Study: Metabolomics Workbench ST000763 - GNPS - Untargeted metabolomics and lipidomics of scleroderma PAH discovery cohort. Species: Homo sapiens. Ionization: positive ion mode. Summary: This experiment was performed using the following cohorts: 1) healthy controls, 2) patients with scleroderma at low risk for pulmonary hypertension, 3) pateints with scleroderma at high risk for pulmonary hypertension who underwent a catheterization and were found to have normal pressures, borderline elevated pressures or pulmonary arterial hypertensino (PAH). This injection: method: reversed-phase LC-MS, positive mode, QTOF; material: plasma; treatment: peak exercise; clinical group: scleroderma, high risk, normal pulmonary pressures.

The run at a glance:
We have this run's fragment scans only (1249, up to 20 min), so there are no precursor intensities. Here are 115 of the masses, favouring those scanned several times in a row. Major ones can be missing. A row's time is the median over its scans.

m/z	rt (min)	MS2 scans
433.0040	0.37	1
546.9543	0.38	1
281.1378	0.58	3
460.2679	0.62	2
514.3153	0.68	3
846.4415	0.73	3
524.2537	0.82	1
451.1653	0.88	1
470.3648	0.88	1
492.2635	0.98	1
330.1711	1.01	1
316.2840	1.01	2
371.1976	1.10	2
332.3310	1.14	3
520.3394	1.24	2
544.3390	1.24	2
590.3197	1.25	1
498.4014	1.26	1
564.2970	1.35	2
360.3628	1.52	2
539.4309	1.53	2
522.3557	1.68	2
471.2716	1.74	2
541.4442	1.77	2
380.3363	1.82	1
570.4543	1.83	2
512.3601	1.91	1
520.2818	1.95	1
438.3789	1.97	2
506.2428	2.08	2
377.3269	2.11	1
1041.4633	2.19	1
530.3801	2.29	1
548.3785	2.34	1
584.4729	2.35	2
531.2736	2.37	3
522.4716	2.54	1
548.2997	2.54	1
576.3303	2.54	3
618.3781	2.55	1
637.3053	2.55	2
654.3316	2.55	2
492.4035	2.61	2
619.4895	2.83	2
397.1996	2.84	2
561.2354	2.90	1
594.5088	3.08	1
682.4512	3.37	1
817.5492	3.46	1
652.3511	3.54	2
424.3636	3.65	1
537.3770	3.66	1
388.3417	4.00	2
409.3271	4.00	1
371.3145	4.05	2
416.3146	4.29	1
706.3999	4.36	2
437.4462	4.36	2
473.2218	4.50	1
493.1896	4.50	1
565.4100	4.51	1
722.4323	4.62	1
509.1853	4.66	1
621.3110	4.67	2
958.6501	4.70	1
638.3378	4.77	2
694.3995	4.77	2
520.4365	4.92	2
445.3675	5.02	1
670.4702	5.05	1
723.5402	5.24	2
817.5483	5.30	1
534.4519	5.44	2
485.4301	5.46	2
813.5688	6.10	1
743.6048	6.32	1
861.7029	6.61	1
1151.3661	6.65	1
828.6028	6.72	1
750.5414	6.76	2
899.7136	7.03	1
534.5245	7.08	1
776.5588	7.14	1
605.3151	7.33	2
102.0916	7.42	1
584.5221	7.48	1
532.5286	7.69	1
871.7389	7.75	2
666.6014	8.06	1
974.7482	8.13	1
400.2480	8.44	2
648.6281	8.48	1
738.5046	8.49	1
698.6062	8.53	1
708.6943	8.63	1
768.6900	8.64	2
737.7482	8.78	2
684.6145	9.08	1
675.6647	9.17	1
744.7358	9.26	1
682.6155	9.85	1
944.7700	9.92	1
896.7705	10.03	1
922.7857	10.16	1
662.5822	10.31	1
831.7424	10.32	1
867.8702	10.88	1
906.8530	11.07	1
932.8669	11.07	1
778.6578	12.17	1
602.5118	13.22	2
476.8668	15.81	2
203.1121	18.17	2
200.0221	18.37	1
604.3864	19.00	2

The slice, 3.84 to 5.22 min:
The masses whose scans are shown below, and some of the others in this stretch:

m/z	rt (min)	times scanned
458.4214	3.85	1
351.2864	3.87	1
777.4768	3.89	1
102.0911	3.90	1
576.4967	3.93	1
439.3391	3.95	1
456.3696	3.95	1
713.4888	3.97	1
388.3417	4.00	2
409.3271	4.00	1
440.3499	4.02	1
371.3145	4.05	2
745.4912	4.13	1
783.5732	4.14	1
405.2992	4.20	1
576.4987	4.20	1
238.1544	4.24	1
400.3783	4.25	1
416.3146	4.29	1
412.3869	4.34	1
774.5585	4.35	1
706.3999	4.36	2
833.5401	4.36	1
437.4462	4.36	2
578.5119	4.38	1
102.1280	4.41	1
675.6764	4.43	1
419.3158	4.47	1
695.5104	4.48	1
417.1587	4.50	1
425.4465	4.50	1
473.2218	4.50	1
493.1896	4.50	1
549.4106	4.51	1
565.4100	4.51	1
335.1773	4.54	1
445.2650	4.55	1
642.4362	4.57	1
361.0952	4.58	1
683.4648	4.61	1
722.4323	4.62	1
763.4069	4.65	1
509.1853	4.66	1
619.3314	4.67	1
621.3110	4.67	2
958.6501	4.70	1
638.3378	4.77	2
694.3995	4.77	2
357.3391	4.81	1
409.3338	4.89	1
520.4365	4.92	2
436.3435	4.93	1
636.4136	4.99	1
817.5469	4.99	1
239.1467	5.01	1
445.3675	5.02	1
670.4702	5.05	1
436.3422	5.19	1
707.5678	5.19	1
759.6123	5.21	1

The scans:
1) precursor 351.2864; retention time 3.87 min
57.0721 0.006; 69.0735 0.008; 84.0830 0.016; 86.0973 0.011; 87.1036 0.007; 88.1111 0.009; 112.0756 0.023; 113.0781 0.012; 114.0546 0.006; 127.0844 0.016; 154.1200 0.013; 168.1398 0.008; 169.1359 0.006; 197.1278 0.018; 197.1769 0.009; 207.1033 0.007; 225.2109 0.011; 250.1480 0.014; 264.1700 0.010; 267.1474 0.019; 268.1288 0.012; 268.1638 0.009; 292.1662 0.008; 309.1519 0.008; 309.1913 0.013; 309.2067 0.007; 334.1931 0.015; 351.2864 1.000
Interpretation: Fragments with one fitting formula: 114.0546 C5H8NO2+, 88.1111 C5H14N+, 86.0973 C5H12N+. No confident formula. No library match.

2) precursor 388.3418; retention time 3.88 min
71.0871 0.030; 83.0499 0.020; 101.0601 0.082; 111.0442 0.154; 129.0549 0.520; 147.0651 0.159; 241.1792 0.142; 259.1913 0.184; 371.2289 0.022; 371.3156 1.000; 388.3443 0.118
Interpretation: The ion is C22H46NO4+. (p = 1.00). Likely class: Fatty Acyls.
Peak assignments:
388.3443 precursor
371.3156 C22H43O4+
259.1913 C14H27O4+
147.0651 C6H11O4+
129.0549 C6H9O3+
111.0442 C6H7O2+
101.0601 C5H9O2+

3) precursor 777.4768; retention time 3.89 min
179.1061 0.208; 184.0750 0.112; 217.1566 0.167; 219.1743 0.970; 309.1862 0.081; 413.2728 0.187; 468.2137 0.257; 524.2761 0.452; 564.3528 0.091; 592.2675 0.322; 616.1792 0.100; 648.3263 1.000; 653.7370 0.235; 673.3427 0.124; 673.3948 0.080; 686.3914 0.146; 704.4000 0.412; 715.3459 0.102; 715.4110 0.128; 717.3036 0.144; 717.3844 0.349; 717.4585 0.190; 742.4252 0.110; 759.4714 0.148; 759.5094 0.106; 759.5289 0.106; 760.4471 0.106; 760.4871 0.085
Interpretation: Mass differences fit NH3 to 760.4471, C2H4O2 to 717.4585. No confident formula. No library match.

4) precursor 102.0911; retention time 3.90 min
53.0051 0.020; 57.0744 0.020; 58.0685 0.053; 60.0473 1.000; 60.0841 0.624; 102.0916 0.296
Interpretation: Best ion formula, uncertain: C5H12NO+.

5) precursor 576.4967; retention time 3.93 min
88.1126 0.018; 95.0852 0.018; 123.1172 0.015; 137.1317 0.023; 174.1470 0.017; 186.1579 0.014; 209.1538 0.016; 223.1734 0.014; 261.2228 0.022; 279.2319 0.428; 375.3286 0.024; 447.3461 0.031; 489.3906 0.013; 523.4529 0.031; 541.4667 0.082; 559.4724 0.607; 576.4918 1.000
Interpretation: Mass differences fit NH3 to 559.4724. Tentative formulas, best first: C36H66NO4+ 0.89. Top candidate: [M+NH4]+ of C36H62O4. Under C36H66NO4+: fragments: 559.4724 C36H63O4+, 523.4529 C36H59O2+, 447.3461 C28H47O4+, 279.2319 C18H31O2+. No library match.

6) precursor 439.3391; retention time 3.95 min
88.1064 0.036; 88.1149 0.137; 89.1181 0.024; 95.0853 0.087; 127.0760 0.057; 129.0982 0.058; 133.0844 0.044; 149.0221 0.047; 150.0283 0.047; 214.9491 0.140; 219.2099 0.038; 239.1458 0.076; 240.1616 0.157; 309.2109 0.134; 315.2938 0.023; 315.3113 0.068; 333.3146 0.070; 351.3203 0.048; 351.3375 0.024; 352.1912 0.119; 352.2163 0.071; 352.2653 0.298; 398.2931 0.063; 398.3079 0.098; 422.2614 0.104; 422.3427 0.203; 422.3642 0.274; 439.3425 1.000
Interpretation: Best ion formula, uncertain: C26H47O5+. A better scan would help confirm this.

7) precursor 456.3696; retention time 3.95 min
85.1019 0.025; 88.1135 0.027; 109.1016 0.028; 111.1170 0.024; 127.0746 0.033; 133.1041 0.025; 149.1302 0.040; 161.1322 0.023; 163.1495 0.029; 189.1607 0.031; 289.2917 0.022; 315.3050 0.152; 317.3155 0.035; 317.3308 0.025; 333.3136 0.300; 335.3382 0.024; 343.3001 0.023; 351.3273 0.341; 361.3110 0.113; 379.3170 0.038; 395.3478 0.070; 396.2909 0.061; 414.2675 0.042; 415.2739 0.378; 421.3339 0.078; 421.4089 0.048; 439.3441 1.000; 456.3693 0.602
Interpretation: Likely formula C26H46O5 ([M+NH4]+, ion C26H50NO5+). (p = 0.89).
Possible structures for C26H46O5 [M+NH4]+ (probability):
CCCCCCCCCCCCCCCCCC=C1CC(CO)(COC(C)=O)OC1=O 23%
not listed 77%
Peak assignments:
456.3693 precursor
439.3441 C26H47O5+
421.3339 C26H45O4+
361.3110 C24H41O2+
351.3273 C23H43O2+
333.3136 C23H41O+
315.3050 C23H39+

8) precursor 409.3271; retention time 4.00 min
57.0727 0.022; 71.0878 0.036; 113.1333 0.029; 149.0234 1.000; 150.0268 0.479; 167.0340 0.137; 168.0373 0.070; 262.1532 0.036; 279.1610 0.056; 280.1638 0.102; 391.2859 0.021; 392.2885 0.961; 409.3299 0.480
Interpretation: The ion is C23H46NaO4+. This ion alone may not settle the call.

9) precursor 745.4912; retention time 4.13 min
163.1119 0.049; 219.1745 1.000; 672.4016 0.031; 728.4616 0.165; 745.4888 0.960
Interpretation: [M+NH4]+ of C44H61N3O6; best candidate, uncertain: CC(C)(C)c1cc(Cn2c(=O)n(Cc3cc(C(C)(C)C)c(O)c(C(C)(C)C)c3)c(=O)n(Cc3cc(C(C)(C)C)c(O)c(C(C)(C)C)c3)c2=O)ccc1O. (p = 0.67). Likely class: Benzene and substituted derivatives.
Possible structures for C44H61N3O6 [M+NH4]+ (probability):
CC(C)(C)c1cc(Cn2c(=O)n(Cc3cc(C(C)(C)C)c(O)c(C(C)(C)C)c3)c(=O)n(Cc3cc(C(C)(C)C)c(O)c(C(C)(C)C)c3)c2=O)ccc1O 67%
not listed 33%
Peak assignments:
745.4888 precursor
728.4616 C44H62N3O6+
219.1745 C15H23O+
163.1119 C11H15O+

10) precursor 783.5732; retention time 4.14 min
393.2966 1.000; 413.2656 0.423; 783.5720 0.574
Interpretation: Likely formula C46H80O8 ([M+Na]+, ion C46H80NaO8+). (p = 0.73).
Possible structures for C46H80O8 [M+Na]+ (probability):
CC(CCC(=O)O)C1CCC2C3C(O)CC4CC(OC(=O)CCCCCCCCCCCCCCCCCCCCC(=O)O)CCC4(C)C3CC(O)C12C (in silico) 13%
not listed 87%
Peak assignments:
783.5720 precursor
413.2656 C24H38NaO4+
393.2966 C22H42NaO4+

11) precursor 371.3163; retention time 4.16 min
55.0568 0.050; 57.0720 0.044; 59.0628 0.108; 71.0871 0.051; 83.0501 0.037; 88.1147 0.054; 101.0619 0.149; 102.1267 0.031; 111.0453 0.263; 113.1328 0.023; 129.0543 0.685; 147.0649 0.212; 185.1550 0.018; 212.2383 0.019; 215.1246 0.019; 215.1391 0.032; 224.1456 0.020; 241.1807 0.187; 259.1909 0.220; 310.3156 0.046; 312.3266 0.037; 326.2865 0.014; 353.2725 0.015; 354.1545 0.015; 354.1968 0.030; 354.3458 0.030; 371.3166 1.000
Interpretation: The ion is C22H43O4+. A better scan would help confirm this. (p = 0.90).
Peak assignments:
371.3166 precursor
259.1909 C14H27O4+
241.1807 C14H25O3+
147.0649 C6H11O4+
129.0543 C6H9O3+
83.0501 C5H7O+

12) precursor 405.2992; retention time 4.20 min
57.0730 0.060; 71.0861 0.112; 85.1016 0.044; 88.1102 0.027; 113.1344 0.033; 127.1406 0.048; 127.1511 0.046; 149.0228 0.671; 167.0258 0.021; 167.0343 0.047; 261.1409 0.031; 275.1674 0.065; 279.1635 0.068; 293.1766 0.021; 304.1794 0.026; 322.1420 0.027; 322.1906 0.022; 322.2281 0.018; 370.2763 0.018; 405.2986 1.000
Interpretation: Likely formula C25H40O4 ([M+H]+, ion C25H41O4+). A better scan would help confirm this. (p = 0.73).
Possible structures for C25H40O4 [M+H]+ (probability):
CC(C)CCCCCCOC(=O)c1ccccc1C(=O)OCCCCCC(C)C 12%
2-O-nonyl 1-O-octyl benzene-1,2-dicarboxylate, CCCCCCCCCOC(=O)c1ccccc1C(=O)OCCCCCCCC 4%
2-(15-methylhexadecoxycarbonyl)benzoic acid, CC(C)CCCCCCCCCCCCCCOC(=O)c1ccccc1C(=O)O 4%
2-(14-methylhexadecoxycarbonyl)benzoic acid, CCC(C)CCCCCCCCCCCCCOC(=O)c1ccccc1C(=O)O 3%
2-O-(6-methylheptyl) 1-O-nonyl benzene-1,2-dicarboxylate, CCCCCCCCCOC(=O)c1ccccc1C(=O)OCCCCCC(C)C 3%
not listed 74%
Peak assignments:
405.2986 precursor
167.0343 C8H7O4+
149.0228 C8H5O3+
85.1016 C6H13+
71.0861 C5H11+

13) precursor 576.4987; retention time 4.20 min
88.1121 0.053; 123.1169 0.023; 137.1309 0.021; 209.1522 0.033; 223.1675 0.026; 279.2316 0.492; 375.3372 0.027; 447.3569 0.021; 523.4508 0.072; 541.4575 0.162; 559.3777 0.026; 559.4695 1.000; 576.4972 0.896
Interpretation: The ion is C36H66NO4+. (p = 1.00).
Peak assignments:
576.4972 precursor
559.4695 C36H63O4+
523.4508 C36H59O2+
279.2316 C18H31O2+

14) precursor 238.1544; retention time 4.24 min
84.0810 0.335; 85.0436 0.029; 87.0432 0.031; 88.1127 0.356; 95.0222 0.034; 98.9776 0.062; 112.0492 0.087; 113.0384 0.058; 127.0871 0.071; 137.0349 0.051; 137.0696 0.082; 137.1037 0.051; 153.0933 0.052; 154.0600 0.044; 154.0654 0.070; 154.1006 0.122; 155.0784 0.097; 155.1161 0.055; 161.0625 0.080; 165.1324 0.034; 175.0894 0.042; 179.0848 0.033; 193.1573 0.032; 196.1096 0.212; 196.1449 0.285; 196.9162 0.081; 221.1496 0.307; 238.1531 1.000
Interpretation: Best ion formula, uncertain: C12H20N3O2+. This ion alone may not settle the call.

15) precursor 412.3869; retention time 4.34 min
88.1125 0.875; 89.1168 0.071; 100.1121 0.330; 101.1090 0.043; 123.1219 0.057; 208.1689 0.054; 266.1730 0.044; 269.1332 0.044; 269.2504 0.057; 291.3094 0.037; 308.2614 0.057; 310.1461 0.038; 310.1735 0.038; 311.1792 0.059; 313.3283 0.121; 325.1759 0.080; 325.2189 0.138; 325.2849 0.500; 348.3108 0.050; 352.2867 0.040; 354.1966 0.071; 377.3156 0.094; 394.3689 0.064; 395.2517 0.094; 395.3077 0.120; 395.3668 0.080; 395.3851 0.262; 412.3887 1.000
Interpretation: Fragments with one fitting formula: 100.1121 C6H14N+, 88.1125 C5H14N+. No confident formula. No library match.

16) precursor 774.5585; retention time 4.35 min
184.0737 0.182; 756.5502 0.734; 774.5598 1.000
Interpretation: Probably PC 34:2;O, C42H80NO9P, as [M+H]+. (p = 0.75).
Peak assignments:
774.5598 precursor
756.5502 C42H79NO8P+
184.0737 C5H15NO4P+

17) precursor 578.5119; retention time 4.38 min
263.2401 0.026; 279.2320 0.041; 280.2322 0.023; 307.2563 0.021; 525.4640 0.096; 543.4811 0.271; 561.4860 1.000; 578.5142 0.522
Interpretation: Likely formula C36H64O4 ([M+NH4]+, ion C36H68NO4+). (p = 0.86). Likely class: Fatty Acyls.
Peak assignments:
578.5142 precursor
561.4860 C36H65O4+
543.4811 C36H63O3+
525.4640 C36H61O2+
279.2320 C18H31O2+

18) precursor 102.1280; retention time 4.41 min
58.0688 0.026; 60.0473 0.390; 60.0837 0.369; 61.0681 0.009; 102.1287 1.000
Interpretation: Best ion formula, uncertain: C6H16N+.

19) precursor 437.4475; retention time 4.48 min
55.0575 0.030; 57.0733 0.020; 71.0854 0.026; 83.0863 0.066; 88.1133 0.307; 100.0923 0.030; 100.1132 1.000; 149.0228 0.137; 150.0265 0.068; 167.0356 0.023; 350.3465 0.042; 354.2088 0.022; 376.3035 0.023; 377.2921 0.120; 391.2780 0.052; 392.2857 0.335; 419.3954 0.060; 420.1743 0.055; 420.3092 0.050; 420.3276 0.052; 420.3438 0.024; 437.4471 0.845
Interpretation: Likely formula C28H56N2O ([M+H]+, ion C28H57N2O+). (p = 0.93).
Peak assignments:
437.4471 precursor
100.1132 C6H14N+
83.0863 C6H11+

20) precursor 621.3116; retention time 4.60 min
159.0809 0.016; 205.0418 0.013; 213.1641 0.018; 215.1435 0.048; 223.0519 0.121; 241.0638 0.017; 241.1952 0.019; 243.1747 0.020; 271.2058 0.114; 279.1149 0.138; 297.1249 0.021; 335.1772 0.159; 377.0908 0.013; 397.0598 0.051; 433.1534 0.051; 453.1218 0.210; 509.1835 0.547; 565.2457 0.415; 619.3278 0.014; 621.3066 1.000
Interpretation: Likely formula C33H50O7P2 ([M+H]+, ion C33H51O7P2+). (p = 0.95). Likely class: Benzene and substituted derivatives.
Peak assignments:
621.3066 precursor
565.2457 C29H43O7P2+
509.1835 C25H35O7P2+
453.1218 C21H27O7P2+
433.1534 C19H31O7P2+
397.0598 C17H19O7P2+
271.2058 C19H27O+
223.0519 C11H12O3P+
215.1435 C15H19O+

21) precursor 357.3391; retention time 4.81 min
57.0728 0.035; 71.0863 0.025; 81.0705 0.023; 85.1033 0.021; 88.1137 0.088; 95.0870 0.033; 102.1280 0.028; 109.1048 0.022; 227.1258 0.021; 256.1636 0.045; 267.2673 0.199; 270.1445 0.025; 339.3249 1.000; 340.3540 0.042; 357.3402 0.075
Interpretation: Likely formula C22H44O3 ([M+H]+, ion C22H45O3+). (p = 0.99). Likely class: Fatty Acyls.
Possible structures for C22H44O3 [M+H]+ (probability):
3-hydroxybutyl octadecanoate, CCCCCCCCCCCCCCCCCC(=O)OCCC(C)O 18%
2-hydroxybutyl octadecanoate, CCCCCCCCCCCCCCCCCC(=O)OCC(O)CC 4%
not listed 78%
Peak assignments:
357.3402 precursor
339.3249 C22H43O2+
267.2673 C18H35O+

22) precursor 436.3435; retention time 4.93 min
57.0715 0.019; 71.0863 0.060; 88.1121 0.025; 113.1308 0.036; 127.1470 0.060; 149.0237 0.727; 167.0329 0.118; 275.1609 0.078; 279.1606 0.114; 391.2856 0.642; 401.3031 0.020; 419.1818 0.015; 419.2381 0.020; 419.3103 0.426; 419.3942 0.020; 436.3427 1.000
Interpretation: Likely formula C26H42O4 ([M+NH4]+, ion C26H46NO4+). (p = 0.92). Likely class: Benzene and substituted derivatives.
Peak assignments:
436.3427 precursor
391.2856 C24H39O4+
279.1606 C16H23O4+
167.0329 C8H7O4+
149.0237 C8H5O3+
127.1470 C9H19+
71.0863 C5H11+

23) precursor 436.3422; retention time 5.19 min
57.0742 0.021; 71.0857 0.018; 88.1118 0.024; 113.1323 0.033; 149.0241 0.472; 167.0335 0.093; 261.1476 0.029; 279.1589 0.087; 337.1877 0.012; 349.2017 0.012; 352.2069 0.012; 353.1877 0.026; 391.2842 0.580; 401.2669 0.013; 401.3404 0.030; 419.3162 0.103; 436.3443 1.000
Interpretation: Likely formula C26H42O4 ([M+NH4]+, ion C26H46NO4+). (p = 0.94). Likely class: Benzene and substituted derivatives.
Peak assignments:
436.3443 precursor
419.3162 C26H43O4+
391.2842 C24H39O4+
279.1589 C16H23O4+
167.0335 C8H7O4+
149.0241 C8H5O3+
113.1323 C8H17+

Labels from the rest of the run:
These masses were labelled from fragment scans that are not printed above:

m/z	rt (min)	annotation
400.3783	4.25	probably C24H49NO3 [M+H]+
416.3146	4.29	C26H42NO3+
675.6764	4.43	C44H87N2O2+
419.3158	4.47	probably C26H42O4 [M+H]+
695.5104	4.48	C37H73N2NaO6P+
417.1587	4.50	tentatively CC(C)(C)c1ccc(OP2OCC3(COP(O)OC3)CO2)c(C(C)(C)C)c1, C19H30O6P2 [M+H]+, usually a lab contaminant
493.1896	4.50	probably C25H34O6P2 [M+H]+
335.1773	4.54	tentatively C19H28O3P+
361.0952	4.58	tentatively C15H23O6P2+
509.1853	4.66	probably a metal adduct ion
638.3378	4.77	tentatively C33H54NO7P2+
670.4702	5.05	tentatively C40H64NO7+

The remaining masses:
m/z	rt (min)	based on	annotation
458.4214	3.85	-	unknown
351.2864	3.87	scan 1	unknown
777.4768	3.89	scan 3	unknown
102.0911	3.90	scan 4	tentatively C5H12NO+
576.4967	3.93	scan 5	unknown
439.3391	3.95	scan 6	tentatively C26H47O5+
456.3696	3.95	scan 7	probably C26H46O5 [M+NH4]+
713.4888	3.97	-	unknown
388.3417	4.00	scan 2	C22H46NO4+
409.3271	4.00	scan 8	probably C23H46NaO4+
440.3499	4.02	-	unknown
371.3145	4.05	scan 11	probably C22H43O4+
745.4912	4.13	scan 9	tentatively CC(C)(C)c1cc(Cn2c(=O)n(Cc3cc(C(C)(C)C)c(O)c(C(C)(C)C)c3)c(=O)n(Cc3cc(C(C)(C)C)c(O)c(C(C)(C)C)c3)c2=O)ccc1O, C44H61N3O6 [M+NH4]+, usually a lab contaminant
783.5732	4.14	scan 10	probably C46H80O8 [M+Na]+
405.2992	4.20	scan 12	probably C25H40O4 [M+H]+
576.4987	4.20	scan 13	C36H66NO4+
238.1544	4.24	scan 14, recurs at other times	tentatively C12H20N3O2+ (perhaps background, or a peak's tail)
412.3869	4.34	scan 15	unknown
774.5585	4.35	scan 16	likely PC 34:2;O, C42H80NO9P [M+H]+
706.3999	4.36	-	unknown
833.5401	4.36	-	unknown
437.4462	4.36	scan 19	probably C28H56N2O [M+H]+
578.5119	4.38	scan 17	probably C36H64O4 [M+NH4]+
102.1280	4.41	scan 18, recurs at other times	tentatively C6H16N+ (perhaps background, or a peak's tail)
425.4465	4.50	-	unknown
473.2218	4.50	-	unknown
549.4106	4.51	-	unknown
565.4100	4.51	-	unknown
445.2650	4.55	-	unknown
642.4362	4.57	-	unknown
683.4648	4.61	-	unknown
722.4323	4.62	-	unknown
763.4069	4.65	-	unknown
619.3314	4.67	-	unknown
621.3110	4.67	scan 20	probably C33H50O7P2 [M+H]+
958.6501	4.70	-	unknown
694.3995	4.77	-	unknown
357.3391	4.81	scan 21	probably C22H44O3 [M+H]+
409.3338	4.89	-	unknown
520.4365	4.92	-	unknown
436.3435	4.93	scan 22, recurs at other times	probably C26H42O4 [M+NH4]+ (perhaps background, or a peak's tail)
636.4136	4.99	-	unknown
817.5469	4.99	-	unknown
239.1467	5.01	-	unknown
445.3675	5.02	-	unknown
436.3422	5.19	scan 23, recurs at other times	probably C26H42O4 [M+NH4]+ (perhaps background, or a peak's tail)
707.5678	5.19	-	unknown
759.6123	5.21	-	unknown